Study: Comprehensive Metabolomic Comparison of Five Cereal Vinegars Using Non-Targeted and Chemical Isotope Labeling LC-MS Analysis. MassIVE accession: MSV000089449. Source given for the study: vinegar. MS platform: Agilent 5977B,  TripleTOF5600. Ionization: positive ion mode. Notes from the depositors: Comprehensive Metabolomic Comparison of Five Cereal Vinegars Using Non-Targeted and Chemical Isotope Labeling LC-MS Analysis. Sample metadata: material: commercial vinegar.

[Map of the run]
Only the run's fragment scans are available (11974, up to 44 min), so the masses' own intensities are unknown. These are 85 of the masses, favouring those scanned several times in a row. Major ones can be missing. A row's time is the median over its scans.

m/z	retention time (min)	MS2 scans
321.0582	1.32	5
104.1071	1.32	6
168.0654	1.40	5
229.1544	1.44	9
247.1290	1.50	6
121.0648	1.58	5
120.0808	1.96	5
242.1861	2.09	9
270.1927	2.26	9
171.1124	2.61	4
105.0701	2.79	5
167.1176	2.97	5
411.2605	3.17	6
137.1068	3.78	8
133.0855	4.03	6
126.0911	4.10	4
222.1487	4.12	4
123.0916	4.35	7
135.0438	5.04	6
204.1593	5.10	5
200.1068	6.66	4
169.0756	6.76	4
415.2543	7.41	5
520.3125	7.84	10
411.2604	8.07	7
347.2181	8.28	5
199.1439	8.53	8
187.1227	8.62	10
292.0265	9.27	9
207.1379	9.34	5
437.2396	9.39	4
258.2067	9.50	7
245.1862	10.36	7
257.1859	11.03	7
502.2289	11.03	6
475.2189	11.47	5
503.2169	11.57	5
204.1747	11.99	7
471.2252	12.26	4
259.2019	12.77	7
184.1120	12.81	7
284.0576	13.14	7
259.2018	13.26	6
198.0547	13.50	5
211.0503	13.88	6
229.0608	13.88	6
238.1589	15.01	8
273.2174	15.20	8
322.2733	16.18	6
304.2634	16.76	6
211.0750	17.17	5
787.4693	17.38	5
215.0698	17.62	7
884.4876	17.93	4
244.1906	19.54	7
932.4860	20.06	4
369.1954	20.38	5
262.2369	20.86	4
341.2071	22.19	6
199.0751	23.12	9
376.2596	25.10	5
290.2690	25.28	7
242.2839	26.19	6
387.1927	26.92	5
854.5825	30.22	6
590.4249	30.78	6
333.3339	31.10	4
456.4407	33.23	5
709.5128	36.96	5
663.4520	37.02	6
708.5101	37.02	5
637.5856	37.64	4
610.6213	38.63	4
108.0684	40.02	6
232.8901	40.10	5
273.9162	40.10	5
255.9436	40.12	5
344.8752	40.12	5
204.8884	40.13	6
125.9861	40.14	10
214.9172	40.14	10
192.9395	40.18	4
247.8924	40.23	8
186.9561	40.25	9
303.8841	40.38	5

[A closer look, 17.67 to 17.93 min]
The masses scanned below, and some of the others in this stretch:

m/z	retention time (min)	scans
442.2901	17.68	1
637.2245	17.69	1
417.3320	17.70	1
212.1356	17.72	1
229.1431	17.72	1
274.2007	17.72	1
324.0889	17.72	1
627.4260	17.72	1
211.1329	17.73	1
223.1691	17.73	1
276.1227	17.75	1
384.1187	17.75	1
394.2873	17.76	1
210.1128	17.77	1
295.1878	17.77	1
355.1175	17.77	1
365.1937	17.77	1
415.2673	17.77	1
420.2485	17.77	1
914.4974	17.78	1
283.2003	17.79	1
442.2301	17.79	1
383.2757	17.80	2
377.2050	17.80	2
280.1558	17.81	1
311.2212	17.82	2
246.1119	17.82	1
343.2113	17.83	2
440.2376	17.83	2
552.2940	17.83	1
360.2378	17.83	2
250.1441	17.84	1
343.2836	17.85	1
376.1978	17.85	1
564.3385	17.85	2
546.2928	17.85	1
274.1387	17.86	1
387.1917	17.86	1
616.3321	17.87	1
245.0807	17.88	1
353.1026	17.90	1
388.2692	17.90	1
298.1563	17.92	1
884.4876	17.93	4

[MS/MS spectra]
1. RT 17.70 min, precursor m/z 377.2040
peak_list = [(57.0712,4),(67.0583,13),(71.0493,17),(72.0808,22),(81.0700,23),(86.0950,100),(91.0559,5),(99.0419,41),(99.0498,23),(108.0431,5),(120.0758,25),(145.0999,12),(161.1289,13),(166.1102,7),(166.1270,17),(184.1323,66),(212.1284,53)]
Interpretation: By mass alone: 81.0700 C6H9+, 72.0808 C4H10N+.

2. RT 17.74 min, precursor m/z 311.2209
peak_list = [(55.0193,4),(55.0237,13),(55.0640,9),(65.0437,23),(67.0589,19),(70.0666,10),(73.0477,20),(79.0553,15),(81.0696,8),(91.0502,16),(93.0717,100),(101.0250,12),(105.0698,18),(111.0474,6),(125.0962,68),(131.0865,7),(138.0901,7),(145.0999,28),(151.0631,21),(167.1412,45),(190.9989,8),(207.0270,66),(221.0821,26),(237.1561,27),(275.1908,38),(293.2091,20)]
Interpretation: Fragment formulas: 125.0962 C8H13O+, 105.0698 C8H9+, 81.0696 C6H9+, 79.0553 C6H7+. Likely formula C18H30O4 ([M+H]+, ion C18H31O4+). Some main peaks are unassigned, so the spectrum may be mixed.

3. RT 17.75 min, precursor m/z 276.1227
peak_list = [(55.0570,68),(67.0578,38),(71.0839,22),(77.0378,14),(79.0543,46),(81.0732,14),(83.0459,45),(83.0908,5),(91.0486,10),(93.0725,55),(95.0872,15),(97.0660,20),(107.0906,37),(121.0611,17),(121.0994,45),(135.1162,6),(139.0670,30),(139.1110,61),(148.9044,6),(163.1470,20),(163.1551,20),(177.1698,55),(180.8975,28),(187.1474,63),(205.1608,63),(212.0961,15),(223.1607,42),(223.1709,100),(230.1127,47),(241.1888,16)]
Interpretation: By mass alone: 97.0660 C6H9O+, 79.0543 C6H7+.

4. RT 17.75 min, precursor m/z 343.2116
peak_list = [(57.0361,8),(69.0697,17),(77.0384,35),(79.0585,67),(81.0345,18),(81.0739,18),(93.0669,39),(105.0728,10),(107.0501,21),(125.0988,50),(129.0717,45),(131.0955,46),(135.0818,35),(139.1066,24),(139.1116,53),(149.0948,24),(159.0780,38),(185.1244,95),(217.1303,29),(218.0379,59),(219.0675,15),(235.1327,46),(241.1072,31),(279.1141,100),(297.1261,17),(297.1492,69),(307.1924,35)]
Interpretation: Precursor loses 2 H2O to 307.1924. By mass alone: 135.0818 C9H11O+, 107.0501 C7H7O+, 81.0345 C5H5O+, 77.0384 C6H5+, 69.0697 C5H9+.

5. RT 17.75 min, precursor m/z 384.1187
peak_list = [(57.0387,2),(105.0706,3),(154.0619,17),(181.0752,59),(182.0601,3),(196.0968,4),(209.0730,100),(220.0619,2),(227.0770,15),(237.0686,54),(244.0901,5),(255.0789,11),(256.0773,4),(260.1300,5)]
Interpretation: Likely formula C19H17N3O6 ([M+H]+, ion C19H18N3O6+).

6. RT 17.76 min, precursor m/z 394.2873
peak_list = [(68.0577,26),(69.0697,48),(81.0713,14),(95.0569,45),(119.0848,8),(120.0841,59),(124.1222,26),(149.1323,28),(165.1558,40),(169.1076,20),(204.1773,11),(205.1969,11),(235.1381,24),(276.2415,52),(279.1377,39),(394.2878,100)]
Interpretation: By mass alone: 149.1323 C11H17+, 69.0697 C5H9+.

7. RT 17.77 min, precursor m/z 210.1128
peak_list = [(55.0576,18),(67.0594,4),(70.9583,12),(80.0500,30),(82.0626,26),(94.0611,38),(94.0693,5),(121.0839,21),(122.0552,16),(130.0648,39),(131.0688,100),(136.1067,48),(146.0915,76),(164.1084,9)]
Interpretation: Assigned ions: 130.0648 C9H8N+, 80.0500 C5H6N+. Ion formula probably C11H16NO3+.

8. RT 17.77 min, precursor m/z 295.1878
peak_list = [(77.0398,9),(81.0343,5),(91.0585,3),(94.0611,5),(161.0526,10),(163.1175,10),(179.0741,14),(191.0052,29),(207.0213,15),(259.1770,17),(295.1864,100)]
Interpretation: By mass alone: 81.0343 C5H5O+, 77.0398 C6H5+.

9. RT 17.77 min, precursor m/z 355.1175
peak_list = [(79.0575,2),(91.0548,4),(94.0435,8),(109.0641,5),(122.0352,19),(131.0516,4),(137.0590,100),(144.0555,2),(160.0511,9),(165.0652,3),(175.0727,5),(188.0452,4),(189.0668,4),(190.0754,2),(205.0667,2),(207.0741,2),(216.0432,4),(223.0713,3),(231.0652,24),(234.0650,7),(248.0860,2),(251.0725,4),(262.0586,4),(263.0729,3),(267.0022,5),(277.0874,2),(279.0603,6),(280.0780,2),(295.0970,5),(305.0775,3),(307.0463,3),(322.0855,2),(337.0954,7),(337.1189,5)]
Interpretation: Peaks explained: 295.0970 C18H15O4+, 231.0652 C13H11O4+, 137.0590 C8H9O2+, 109.0641 C7H9O+. Likely formula C20H18O6 ([M+H]+, ion C20H19O6+).

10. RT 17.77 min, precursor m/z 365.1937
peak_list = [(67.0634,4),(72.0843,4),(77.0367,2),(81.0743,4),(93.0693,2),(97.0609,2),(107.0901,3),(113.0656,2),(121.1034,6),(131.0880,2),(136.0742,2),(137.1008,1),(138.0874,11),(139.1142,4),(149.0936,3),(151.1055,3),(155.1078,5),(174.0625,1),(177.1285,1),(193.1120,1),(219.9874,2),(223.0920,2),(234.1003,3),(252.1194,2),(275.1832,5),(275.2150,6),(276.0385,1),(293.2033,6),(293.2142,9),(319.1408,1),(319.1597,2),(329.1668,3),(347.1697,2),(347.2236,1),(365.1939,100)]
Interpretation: Ion formula probably C18H30NaO6+. The call may need more than this one scan.

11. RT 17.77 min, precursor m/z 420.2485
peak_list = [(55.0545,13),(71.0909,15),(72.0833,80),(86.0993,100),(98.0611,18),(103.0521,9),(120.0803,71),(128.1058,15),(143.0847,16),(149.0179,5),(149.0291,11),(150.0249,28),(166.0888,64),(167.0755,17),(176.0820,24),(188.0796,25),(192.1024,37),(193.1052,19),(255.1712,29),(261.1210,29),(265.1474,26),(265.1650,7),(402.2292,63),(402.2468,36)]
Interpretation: Likely formula C22H33N3O5 ([M+H]+, ion C22H34N3O5+).

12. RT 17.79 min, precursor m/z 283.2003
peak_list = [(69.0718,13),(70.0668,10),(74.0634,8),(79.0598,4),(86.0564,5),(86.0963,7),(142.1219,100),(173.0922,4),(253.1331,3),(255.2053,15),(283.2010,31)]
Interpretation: Precursor loses CO to 255.2053. Likely formula C15H26N2O3 ([M+H]+, ion C15H27N2O3+). Likely class: Carboxylic acids and derivatives.
Chance of each structure for C15H26N2O3 [M+H]+: 0.20 CCC(C)C1NC(=O)C(C(C)C)N(C2CCOC2)C1=O | 0.05 CC(C)CC1NC(=O)C(C(C)C)N(C2CCOC2)C1=O | 0.03 CC(C)C1C(=O)NC(C(C)(C)C)C(=O)N1C1CCOC1 | 0.72 none of these

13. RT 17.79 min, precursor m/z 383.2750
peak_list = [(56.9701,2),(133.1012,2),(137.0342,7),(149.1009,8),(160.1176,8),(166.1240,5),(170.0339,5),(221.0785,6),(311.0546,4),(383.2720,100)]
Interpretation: By mass alone: 166.1240 C10H16NO+, 133.1012 C10H13+.

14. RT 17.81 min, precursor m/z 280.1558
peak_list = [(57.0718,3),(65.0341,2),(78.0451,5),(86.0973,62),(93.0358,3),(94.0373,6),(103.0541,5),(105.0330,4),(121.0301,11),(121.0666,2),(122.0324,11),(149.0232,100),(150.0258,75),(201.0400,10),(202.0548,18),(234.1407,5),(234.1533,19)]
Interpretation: Ion formula probably C15H22NO4+. Likely class: Carboxylic acids and derivatives.

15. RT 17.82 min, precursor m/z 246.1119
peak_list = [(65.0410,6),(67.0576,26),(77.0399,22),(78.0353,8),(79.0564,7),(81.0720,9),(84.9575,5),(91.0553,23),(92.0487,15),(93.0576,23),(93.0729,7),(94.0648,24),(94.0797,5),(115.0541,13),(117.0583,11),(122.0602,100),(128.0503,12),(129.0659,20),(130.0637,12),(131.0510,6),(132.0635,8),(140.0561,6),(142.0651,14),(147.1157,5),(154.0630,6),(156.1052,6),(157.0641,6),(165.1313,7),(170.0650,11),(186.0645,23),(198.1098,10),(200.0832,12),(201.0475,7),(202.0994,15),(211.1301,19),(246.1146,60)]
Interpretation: Fragments: 122.0602 C7H8NO+, 94.0648 C6H8N+. The ion is C14H16NO3+.

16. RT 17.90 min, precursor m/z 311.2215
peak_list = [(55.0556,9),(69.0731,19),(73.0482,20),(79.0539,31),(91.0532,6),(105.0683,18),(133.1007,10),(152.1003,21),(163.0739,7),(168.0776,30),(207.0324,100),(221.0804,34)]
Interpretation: Ion formula probably C18H31O4+. A better scan would help confirm this. Some main peaks are unassigned, so the spectrum may be mixed.

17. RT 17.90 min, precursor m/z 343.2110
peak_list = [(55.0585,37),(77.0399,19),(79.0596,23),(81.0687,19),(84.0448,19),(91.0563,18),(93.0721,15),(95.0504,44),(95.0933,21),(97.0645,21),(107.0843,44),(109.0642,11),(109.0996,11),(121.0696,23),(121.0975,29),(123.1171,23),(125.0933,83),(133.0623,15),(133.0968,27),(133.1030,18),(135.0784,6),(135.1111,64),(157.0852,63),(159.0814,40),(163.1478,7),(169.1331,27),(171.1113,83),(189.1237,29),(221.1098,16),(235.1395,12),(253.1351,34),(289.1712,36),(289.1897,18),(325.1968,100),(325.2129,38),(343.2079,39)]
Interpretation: By mass alone: 163.1478 C12H19+, 133.0968 C5H13N2O2+, 123.1171 C9H15+, 95.0504 C6H7O+, 84.0448 C4H6NO+.

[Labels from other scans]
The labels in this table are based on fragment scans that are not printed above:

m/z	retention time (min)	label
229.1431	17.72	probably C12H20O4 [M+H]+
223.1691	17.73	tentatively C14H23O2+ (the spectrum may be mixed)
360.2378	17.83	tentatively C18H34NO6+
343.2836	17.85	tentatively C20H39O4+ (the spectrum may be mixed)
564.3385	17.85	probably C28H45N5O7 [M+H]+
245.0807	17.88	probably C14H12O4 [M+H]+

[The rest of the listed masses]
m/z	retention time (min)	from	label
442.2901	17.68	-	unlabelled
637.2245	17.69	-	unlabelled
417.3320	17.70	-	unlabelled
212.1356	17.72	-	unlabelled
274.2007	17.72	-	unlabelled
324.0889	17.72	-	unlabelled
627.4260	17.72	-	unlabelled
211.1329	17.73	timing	probably [M+H-H2O]+ of the molecule that gives 229.1431 (C12H20O4)
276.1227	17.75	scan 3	unlabelled
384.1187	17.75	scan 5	probably C19H17N3O6 [M+H]+
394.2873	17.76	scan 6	unlabelled
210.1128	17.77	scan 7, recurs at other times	tentatively C11H16NO3+ (perhaps background, or a peak's tail)
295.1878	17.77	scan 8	unlabelled
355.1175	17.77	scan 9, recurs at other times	probably C20H18O6 [M+H]+ (perhaps background, or a peak's tail)
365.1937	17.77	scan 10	tentatively C18H30NaO6+
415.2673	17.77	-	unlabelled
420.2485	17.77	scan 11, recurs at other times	probably C22H33N3O5 [M+H]+ (perhaps background, or a peak's tail)
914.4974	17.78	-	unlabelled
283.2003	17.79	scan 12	probably C15H26N2O3 [M+H]+
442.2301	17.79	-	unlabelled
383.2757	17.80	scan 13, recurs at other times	unlabelled (perhaps background, or a peak's tail)
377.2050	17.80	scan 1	unlabelled
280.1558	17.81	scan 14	tentatively C15H22NO4+
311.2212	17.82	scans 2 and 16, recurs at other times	probably C18H30O4 [M+H]+ (the spectrum may be mixed) (perhaps background, or a peak's tail)
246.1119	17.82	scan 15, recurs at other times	C14H16NO3+ (perhaps background, or a peak's tail)
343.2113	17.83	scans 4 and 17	unlabelled
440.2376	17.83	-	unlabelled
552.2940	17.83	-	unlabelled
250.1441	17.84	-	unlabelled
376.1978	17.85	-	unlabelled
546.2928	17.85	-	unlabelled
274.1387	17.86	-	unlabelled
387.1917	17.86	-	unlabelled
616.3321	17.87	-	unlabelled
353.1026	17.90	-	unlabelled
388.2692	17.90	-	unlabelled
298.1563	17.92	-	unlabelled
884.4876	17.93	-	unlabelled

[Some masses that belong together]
- At 17.72 min, 2 masses probably come from one molecule, C12H20O4: 229.1431 [M+H]+ and 211.1329 [M+H-H2O]+.